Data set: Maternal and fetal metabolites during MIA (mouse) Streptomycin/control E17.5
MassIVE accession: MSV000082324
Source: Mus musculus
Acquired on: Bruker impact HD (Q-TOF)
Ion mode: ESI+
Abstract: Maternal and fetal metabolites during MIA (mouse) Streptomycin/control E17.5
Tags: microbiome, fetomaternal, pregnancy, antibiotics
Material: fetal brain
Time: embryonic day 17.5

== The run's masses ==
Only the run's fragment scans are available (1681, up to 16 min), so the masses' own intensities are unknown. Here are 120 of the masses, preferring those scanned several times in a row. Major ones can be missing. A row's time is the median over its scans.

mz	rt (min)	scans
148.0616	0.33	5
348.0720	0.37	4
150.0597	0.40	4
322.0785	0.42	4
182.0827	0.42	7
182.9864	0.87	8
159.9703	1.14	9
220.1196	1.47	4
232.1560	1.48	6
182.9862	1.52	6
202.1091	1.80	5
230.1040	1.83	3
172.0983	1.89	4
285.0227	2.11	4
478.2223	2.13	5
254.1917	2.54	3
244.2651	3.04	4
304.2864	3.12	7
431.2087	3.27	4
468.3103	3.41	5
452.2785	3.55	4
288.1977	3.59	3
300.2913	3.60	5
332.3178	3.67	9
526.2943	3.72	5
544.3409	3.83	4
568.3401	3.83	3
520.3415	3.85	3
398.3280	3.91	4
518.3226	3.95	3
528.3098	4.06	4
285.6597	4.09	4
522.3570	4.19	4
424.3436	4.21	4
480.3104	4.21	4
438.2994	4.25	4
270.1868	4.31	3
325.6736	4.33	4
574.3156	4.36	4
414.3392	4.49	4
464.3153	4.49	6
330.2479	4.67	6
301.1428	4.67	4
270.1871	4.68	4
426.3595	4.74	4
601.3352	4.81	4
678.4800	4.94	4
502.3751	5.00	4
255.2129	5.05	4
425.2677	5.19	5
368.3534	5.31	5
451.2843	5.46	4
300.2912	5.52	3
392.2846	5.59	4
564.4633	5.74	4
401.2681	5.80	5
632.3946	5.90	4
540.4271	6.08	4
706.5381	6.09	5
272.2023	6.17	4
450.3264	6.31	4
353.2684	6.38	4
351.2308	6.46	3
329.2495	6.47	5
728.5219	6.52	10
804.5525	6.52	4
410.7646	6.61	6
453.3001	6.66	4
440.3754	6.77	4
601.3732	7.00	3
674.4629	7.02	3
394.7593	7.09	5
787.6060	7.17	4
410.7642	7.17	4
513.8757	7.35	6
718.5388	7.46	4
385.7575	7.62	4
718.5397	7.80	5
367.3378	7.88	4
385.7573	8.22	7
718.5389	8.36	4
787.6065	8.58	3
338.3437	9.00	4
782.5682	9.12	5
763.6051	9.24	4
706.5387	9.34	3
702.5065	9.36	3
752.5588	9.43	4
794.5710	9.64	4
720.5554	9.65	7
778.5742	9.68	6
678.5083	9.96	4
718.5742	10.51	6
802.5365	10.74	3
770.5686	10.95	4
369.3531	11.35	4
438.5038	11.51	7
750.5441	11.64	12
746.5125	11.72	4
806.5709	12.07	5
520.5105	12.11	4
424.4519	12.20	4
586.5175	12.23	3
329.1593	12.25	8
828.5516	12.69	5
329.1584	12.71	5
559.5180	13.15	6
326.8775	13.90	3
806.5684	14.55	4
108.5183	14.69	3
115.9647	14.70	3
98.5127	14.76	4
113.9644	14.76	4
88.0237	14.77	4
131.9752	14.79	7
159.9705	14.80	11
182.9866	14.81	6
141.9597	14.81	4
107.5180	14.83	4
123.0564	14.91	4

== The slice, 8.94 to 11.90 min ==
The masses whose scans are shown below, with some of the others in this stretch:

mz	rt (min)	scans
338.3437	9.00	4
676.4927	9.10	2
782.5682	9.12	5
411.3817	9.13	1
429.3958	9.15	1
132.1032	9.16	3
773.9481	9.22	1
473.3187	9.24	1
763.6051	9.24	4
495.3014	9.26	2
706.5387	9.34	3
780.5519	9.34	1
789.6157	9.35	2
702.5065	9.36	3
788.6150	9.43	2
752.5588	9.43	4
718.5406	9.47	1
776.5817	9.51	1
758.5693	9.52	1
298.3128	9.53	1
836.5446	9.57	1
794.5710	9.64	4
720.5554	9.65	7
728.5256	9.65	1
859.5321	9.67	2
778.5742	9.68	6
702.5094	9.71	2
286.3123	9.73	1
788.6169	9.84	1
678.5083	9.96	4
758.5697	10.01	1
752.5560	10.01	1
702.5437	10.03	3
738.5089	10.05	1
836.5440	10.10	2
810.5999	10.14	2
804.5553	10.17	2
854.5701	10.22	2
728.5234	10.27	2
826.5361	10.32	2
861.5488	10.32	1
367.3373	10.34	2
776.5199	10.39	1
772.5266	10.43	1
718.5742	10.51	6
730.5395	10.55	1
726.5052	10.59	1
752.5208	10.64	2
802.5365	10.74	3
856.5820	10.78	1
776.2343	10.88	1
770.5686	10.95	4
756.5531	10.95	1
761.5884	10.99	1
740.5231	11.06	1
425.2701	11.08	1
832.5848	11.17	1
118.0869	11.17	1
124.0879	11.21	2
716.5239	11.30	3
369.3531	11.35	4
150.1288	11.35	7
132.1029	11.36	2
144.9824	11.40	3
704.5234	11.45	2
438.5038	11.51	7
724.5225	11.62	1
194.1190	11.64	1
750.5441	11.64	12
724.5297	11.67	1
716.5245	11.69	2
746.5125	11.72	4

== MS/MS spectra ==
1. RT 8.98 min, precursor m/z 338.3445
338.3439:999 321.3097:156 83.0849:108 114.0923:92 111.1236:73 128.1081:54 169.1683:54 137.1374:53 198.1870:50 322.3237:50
Best ion formula, uncertain: C22H44NO+. This scan alone may not settle the call.

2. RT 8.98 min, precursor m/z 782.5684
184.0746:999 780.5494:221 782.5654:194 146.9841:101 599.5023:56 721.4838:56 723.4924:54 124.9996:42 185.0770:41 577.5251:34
Best ion formula, uncertain: C44H81NO8P+. Estimated probability 0.70. Likely class: Glycerophospholipids.
Peak assignments:
124.9996 C2H6O4P+
146.9841 C4H4O4P+
184.0746 C5H15NO4P+
723.4924 C41H72O8P+
782.5654 C44H81NO8P+ (precursor)

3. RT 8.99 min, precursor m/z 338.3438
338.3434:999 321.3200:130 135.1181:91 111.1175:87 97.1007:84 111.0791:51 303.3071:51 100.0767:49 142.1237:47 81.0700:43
Best ion formula, uncertain: C22H44NO+. Estimated probability 0.87.
Peak assignments:
81.0700 C6H9+
97.1007 C7H13+
100.0767 C5H10NO+
111.1175 C8H15+
135.1181 C10H15+
142.1237 C8H16NO+
303.3071 C22H39+
338.3434 C22H44NO+ (precursor)

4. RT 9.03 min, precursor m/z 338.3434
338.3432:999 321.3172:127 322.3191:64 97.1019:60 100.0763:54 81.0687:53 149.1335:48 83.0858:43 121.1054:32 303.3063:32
Likely the lipid FA 22:1 amide (C22H43NO, [M+H]+). Estimated probability 0.75.
Peak assignments:
83.0858 C6H11+
97.1019 C7H13+
100.0763 C5H10NO+
149.1335 C11H17+
303.3063 C22H39+
321.3172 C22H41O+
338.3432 C22H44NO+ (precursor)

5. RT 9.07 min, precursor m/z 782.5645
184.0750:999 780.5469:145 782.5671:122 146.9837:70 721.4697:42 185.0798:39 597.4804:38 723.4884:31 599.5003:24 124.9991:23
Best ion formula, uncertain: C44H81NO8P+. Estimated probability 0.70. Likely class: Glycerophospholipids.
Peak assignments:
146.9837 C4H4O4P+
782.5671 C44H81NO8P+ (precursor)

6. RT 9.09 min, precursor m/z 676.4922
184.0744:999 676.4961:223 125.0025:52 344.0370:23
PC 28:1, C36H70NO8P, [M+H]+; phosphatidylcholine by its class-specific fragments.
Peak assignments:
184.0744 C5H15NO4P+
676.4961 C36H71NO8P+ (precursor)

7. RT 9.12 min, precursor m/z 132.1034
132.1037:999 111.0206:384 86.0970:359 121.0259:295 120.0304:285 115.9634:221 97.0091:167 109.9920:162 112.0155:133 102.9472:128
Best ion formula, uncertain: C6H14NO2+. This scan alone may not settle the call. Much of the strong signal is not assigned to this ion.

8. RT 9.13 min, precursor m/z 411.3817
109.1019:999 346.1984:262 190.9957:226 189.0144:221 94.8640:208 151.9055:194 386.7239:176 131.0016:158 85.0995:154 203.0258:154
The ion is C26H51O3+. This scan alone may not settle the call. Much of the strong signal is not assigned to this ion.

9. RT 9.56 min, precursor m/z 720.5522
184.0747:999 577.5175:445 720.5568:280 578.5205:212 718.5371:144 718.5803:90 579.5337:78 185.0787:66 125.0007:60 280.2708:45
The ion is C39H79NO8P+. Estimated probability 1.00. Likely class: Glycerophospholipids.
Peak assignments:
125.0007 C2H6O4P+
184.0747 C5H15NO4P+
579.5337 C37H71O4+
720.5568 C39H79NO8P+ (precursor)

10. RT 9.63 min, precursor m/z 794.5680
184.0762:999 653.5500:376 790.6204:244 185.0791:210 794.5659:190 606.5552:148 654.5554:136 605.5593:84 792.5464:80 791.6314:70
The ion is C45H81NO8P+. Estimated probability 0.99. Likely class: Glycerophospholipids.
Peak assignments:
184.0762 C12H10NO+
794.5659 C45H81NO8P+ (precursor)

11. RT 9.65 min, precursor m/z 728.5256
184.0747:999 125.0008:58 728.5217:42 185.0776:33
Ion C40H75NO8P+, likely [M+H]+ of C40H74NO8P; structure open. Estimated probability 0.97. Likely class: Glycerophospholipids.
Peak assignments:
125.0008 C2H6O4P+
184.0747 C5H15NO4P+
728.5217 C40H75NO8P+ (precursor)

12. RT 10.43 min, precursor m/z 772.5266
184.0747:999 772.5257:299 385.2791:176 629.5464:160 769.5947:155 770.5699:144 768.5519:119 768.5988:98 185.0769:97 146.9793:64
The ion is C45H75NO7P+. Estimated probability 0.90. Likely class: Glycerophospholipids. This scan alone may not settle the call.
Peak assignments:
184.0747 C5H15NO4P+
772.5257 C45H75NO7P+ (precursor)

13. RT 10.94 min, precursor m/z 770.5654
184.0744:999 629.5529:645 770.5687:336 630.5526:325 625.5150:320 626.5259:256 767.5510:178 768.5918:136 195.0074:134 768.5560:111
Best ion formula, uncertain: C43H81NO8P+. Estimated probability 0.75. Likely class: Glycerophospholipids.
Peak assignments:
184.0744 C5H15NO4P+
626.5259 C37H73NO4P+
629.5529 C41H73O4+
770.5687 C43H81NO8P+ (precursor)

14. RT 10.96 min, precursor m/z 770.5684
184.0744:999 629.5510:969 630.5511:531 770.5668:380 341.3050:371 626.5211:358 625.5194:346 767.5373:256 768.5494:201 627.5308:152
The ion is C43H81NO8P+. Estimated probability 0.99. Likely class: Glycerophospholipids.
Peak assignments:
184.0744 C5H15NO4P+
341.3050 C21H41O3+
629.5510 C41H73O4+
630.5511 C40H72NO4+
770.5668 C43H81NO8P+ (precursor)

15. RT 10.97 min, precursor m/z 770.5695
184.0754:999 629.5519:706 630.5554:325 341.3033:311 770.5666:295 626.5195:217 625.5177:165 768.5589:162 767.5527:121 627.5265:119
The ion is C43H81NO8P+. Estimated probability 0.96. Likely class: Glycerophospholipids.
Peak assignments:
341.3033 C21H41O3+
629.5519 C41H73O4+
770.5666 C43H81NO8P+ (precursor)

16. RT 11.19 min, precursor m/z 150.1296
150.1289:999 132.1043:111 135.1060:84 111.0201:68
Best ion formula, uncertain: C10H16N+. This scan alone may not settle the call.

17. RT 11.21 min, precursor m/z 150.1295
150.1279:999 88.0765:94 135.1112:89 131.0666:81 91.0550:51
The ion is C10H16N+. This scan alone may not settle the call.

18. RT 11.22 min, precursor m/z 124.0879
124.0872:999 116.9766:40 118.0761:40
Best ion formula, uncertain: C6H10N3+. This scan alone may not settle the call.

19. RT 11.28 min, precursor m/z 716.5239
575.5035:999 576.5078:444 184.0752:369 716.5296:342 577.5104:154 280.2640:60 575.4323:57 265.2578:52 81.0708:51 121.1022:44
The ion is C39H75NO8P+. Estimated probability 1.00. Likely class: Glycerophospholipids.
Peak assignments:
81.0708 C6H9+
121.1022 C9H13+
280.2640 C18H34NO+
575.5035 C37H67O4+
716.5296 C39H75NO8P+ (precursor)

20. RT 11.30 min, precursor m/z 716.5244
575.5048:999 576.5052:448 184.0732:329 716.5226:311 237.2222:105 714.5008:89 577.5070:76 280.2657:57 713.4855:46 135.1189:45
The ion is C39H75NO8P+. Estimated probability 0.97. Likely class: Glycerophospholipids. This scan alone may not settle the call.
Peak assignments:
135.1189 C10H15+
184.0732 C5H15NO4P+
237.2222 C16H29O+
280.2657 C18H34NO+
575.5048 C37H67O4+
716.5226 C39H75NO8P+ (precursor)

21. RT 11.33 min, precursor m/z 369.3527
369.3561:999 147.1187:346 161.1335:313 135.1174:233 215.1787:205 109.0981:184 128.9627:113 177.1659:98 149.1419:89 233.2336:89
The ion is C27H45+.

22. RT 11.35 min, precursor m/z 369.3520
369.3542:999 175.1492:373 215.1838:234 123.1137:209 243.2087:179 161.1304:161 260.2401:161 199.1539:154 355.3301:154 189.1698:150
The ion is C27H45+. This scan alone may not settle the call.

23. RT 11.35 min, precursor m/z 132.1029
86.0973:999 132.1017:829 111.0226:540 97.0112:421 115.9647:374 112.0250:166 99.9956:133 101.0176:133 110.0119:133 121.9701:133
Ion C6H14NO2+, likely [M+H]+ of C6H13NO2; structure open. Much of the strong signal is not assigned to this ion.

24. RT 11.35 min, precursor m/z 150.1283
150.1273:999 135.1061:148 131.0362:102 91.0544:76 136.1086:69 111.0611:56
The ion is C10H16N+.

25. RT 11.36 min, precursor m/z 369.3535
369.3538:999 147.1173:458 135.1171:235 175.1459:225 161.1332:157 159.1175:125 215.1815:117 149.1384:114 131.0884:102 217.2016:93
Tentatively Cholesterol, CC(C)CCCC(C)C1CCC2C3CC=C4CC(O)CCC4(C)C3CCC12C or a related isomer (C27H46O, [M+H-H2O]+). Estimated probability 0.56. Likely class: Steroids and steroid derivatives.
Peak assignments:
135.1171 C10H15+
147.1173 C11H15+
159.1175 C12H15+
161.1332 C12H17+
215.1815 C16H23+
369.3538 C27H45+ (precursor)

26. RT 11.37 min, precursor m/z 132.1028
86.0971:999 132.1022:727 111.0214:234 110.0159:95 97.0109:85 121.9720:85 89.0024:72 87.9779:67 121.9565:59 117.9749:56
Tentatively Leucine, CC(C)CC(N)C(=O)O or a related isomer (C6H13NO2, [M+H]+). Estimated probability 0.53. Likely class: Carboxylic acids and derivatives. This scan alone may not settle the call.
Peak assignments:
86.0971 C5H12N+
132.1022 C6H14NO2+ (precursor)

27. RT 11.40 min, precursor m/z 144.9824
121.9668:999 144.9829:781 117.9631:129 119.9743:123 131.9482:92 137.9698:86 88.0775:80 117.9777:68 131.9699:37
Reads as inorganic or metal-containing ion. This scan alone may not settle the call. Estimated probability 0.77.

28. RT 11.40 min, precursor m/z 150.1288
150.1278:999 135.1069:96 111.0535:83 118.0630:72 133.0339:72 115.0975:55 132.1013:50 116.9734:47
The ion is C10H16N+. This scan alone may not settle the call.

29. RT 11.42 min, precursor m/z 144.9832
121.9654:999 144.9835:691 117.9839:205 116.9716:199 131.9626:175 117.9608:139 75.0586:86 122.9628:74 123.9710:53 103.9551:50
Reads as inorganic or metal-containing ion. This scan alone may not settle the call. Estimated probability 0.74.

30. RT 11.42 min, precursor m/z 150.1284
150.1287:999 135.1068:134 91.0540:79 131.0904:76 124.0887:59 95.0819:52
The ion is C10H16N+.

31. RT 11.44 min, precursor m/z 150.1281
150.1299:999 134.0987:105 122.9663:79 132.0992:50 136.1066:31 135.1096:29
The ion is C10H16N+. This scan alone may not settle the call.

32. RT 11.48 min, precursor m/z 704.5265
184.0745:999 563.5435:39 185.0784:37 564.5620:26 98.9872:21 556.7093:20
[M+H]+ of PC 30:1, C38H74NO8P (rule-based lipid annotation).
Peak assignments:
184.0745 C5H15NO4P+

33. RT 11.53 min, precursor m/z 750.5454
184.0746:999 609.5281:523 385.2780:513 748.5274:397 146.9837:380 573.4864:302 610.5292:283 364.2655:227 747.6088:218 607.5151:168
The ion is C43H77NO7P+. Estimated probability 0.93. Likely class: Glycerophospholipids.
Peak assignments:
146.9837 C4H4O4P+
184.0746 C5H15NO4P+
607.5151 C41H67O3+
609.5281 C41H69O3+

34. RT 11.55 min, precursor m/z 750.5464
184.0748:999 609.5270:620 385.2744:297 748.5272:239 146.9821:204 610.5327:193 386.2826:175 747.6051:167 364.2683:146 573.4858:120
Best ion formula, uncertain: C43H77NO7P+. Estimated probability 0.80. Likely class: Glycerophospholipids.
Peak assignments:
609.5270 C41H69O3+

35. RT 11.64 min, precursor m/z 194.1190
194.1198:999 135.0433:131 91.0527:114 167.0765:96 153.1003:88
Best ion formula, uncertain: C11H16NO2+.

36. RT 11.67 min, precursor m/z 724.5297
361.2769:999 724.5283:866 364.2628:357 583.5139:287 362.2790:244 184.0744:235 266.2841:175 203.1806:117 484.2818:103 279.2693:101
The ion is C41H75NO7P+. Estimated probability 0.99. Likely class: Glycerophospholipids.
Peak assignments:
184.0744 C5H15NO4P+
203.1806 C15H23+
266.2841 C18H36N+
279.2693 C19H35O+
361.2769 C23H37O3+
484.2818 C25H43NO6P+
583.5139 C39H67O3+
724.5283 C41H75NO7P+ (precursor)

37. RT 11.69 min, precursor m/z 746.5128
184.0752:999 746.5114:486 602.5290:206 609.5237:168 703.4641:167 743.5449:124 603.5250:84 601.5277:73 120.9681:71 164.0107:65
The ion is C41H74NNaO7P+. Estimated probability 0.92. Likely class: Glycerophospholipids. This ion alone may not settle the call.
Peak assignments:
120.9681 C2H2O4P+
609.5237 C39H70NaO3+
703.4641 C39H69NaO7P+
746.5114 C41H74NNaO7P+ (precursor)

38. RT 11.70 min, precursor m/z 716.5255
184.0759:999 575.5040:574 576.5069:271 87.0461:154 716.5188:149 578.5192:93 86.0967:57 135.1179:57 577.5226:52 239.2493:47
The ion is C39H75NO8P+. Estimated probability 1.00. Likely class: Glycerophospholipids.
Peak assignments:
86.0967 C5H12N+
135.1179 C10H15+
575.5040 C37H67O4+
577.5226 C37H69O4+
578.5192 C36H68NO4+
716.5188 C39H75NO8P+ (precursor)

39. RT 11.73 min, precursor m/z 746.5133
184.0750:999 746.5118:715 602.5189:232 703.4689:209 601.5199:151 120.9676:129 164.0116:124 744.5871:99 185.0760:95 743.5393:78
The ion is C41H74NNaO7P+. Estimated probability 0.91. Likely class: Glycerophospholipids. This ion alone may not settle the call.
Peak assignments:
120.9676 C2H2O4P+
703.4689 C39H69NaO7P+
746.5118 C41H74NNaO7P+ (precursor)

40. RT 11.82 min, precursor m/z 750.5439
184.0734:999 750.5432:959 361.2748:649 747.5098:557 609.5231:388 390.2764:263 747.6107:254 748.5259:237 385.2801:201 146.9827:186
The ion is C43H77NO7P+. Estimated probability 0.99. Likely class: Glycerophospholipids.
Peak assignments:
184.0734 C5H15NO4P+
361.2748 C23H37O3+
390.2764 C20H41NO4P+
750.5432 C43H77NO7P+ (precursor)

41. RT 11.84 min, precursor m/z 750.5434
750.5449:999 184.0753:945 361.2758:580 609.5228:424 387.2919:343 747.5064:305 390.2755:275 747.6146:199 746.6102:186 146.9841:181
The ion is C43H77NO7P+. Estimated probability 0.99. Likely class: Glycerophospholipids.
Peak assignments:
146.9841 C4H4O4P+
361.2758 C23H37O3+
387.2919 C25H39O3+
390.2755 C20H41NO4P+

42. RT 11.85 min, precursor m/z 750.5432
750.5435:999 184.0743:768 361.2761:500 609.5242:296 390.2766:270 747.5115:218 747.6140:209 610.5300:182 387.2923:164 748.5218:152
The ion is C43H77NO7P+. Estimated probability 0.99. Likely class: Glycerophospholipids.
Peak assignments:
184.0743 C5H15NO4P+
361.2761 C23H37O3+
387.2923 C25H39O3+
390.2766 C20H41NO4P+
610.5300 C37H73NO3P+
750.5435 C43H77NO7P+ (precursor)

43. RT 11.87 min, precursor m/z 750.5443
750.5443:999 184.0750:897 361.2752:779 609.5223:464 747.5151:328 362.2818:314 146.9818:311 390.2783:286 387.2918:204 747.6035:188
The ion is C43H77NO7P+. Estimated probability 1.00. Likely class: Glycerophospholipids.
Peak assignments:
361.2752 C23H37O3+
362.2818 C19H41NO3P+
387.2918 C25H39O3+
750.5443 C43H77NO7P+ (precursor)

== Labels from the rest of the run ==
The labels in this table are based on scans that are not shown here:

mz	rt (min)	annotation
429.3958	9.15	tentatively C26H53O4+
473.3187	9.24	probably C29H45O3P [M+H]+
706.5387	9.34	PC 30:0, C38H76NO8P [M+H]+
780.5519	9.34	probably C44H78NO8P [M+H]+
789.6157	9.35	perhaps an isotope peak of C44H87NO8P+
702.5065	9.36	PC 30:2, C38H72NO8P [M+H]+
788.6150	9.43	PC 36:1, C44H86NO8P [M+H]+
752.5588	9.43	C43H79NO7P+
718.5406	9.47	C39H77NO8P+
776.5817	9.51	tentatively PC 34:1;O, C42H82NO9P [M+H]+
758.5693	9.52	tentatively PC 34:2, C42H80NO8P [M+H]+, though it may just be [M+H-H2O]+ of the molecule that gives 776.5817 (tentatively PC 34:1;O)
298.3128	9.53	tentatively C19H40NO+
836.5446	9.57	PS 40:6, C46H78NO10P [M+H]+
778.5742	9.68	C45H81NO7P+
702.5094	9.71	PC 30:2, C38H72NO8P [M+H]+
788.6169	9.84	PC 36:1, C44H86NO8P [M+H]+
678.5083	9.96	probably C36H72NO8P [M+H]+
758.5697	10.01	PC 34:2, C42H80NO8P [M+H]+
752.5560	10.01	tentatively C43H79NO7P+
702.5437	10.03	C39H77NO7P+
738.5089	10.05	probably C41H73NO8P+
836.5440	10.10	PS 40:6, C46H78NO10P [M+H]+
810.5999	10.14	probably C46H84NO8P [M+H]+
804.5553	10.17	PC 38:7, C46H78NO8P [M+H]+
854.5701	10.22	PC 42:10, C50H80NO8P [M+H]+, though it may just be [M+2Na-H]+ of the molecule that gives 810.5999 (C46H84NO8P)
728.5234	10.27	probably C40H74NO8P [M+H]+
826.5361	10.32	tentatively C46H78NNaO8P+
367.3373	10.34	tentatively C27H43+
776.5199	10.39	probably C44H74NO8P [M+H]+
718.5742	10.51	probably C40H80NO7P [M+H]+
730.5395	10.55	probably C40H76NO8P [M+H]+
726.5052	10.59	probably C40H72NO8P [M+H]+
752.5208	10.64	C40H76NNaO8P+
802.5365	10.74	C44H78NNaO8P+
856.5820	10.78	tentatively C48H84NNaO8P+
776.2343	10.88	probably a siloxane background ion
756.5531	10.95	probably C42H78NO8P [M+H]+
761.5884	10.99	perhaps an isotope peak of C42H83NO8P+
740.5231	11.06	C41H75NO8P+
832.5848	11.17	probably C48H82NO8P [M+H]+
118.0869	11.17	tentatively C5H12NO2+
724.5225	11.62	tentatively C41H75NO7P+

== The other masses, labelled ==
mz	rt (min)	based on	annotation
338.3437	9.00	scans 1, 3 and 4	likely FA 22:1 amide, C22H43NO [M+H]+, usually a lab contaminant
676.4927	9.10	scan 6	PC 28:1, C36H70NO8P [M+H]+
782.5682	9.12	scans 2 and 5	tentatively C44H81NO8P+
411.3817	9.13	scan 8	probably C26H51O3+ (the spectrum may be mixed)
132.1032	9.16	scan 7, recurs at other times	tentatively C6H14NO2+ (the spectrum may be mixed) (perhaps background, or a peak's tail)
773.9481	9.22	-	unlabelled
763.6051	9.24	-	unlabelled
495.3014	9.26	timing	probably [M+Na]+ of the molecule that gives 473.3187 (C29H45O3P)
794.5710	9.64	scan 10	C45H81NO8P+
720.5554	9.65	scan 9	C39H79NO8P+
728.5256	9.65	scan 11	probably C40H74NO8P [M+H]+
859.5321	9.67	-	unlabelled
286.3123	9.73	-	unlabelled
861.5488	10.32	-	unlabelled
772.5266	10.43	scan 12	probably C45H75NO7P+
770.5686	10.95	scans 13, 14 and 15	tentatively C43H81NO8P+
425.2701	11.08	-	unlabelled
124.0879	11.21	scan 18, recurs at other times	tentatively C6H10N3+ (perhaps background, or a peak's tail)
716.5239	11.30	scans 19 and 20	C39H75NO8P+
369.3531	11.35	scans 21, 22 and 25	tentatively Cholesterol or an isomer, C27H46O [M+H-H2O]+
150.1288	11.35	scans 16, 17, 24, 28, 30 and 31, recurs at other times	tentatively C10H16N+ (perhaps background, or a peak's tail)
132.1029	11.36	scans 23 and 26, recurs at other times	tentatively Leucine or an isomer, C6H13NO2 [M+H]+ (perhaps background, or a peak's tail)
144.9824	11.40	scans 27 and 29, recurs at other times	probably an inorganic or metal-containing ion (perhaps background, or a peak's tail)
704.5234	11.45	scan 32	PC 30:1, C38H74NO8P [M+H]+
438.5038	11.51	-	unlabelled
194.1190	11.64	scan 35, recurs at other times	tentatively C11H16NO2+ (perhaps background, or a peak's tail)
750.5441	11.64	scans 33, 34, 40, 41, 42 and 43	C43H77NO7P+
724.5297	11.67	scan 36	C41H75NO7P+
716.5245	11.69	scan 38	C39H75NO8P+
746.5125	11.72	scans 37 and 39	probably C41H74NNaO7P+

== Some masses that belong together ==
- At 9.24 min, 2 masses probably come from one molecule, C29H45O3P: 473.3187 [M+H]+ and 495.3014 [M+Na]+.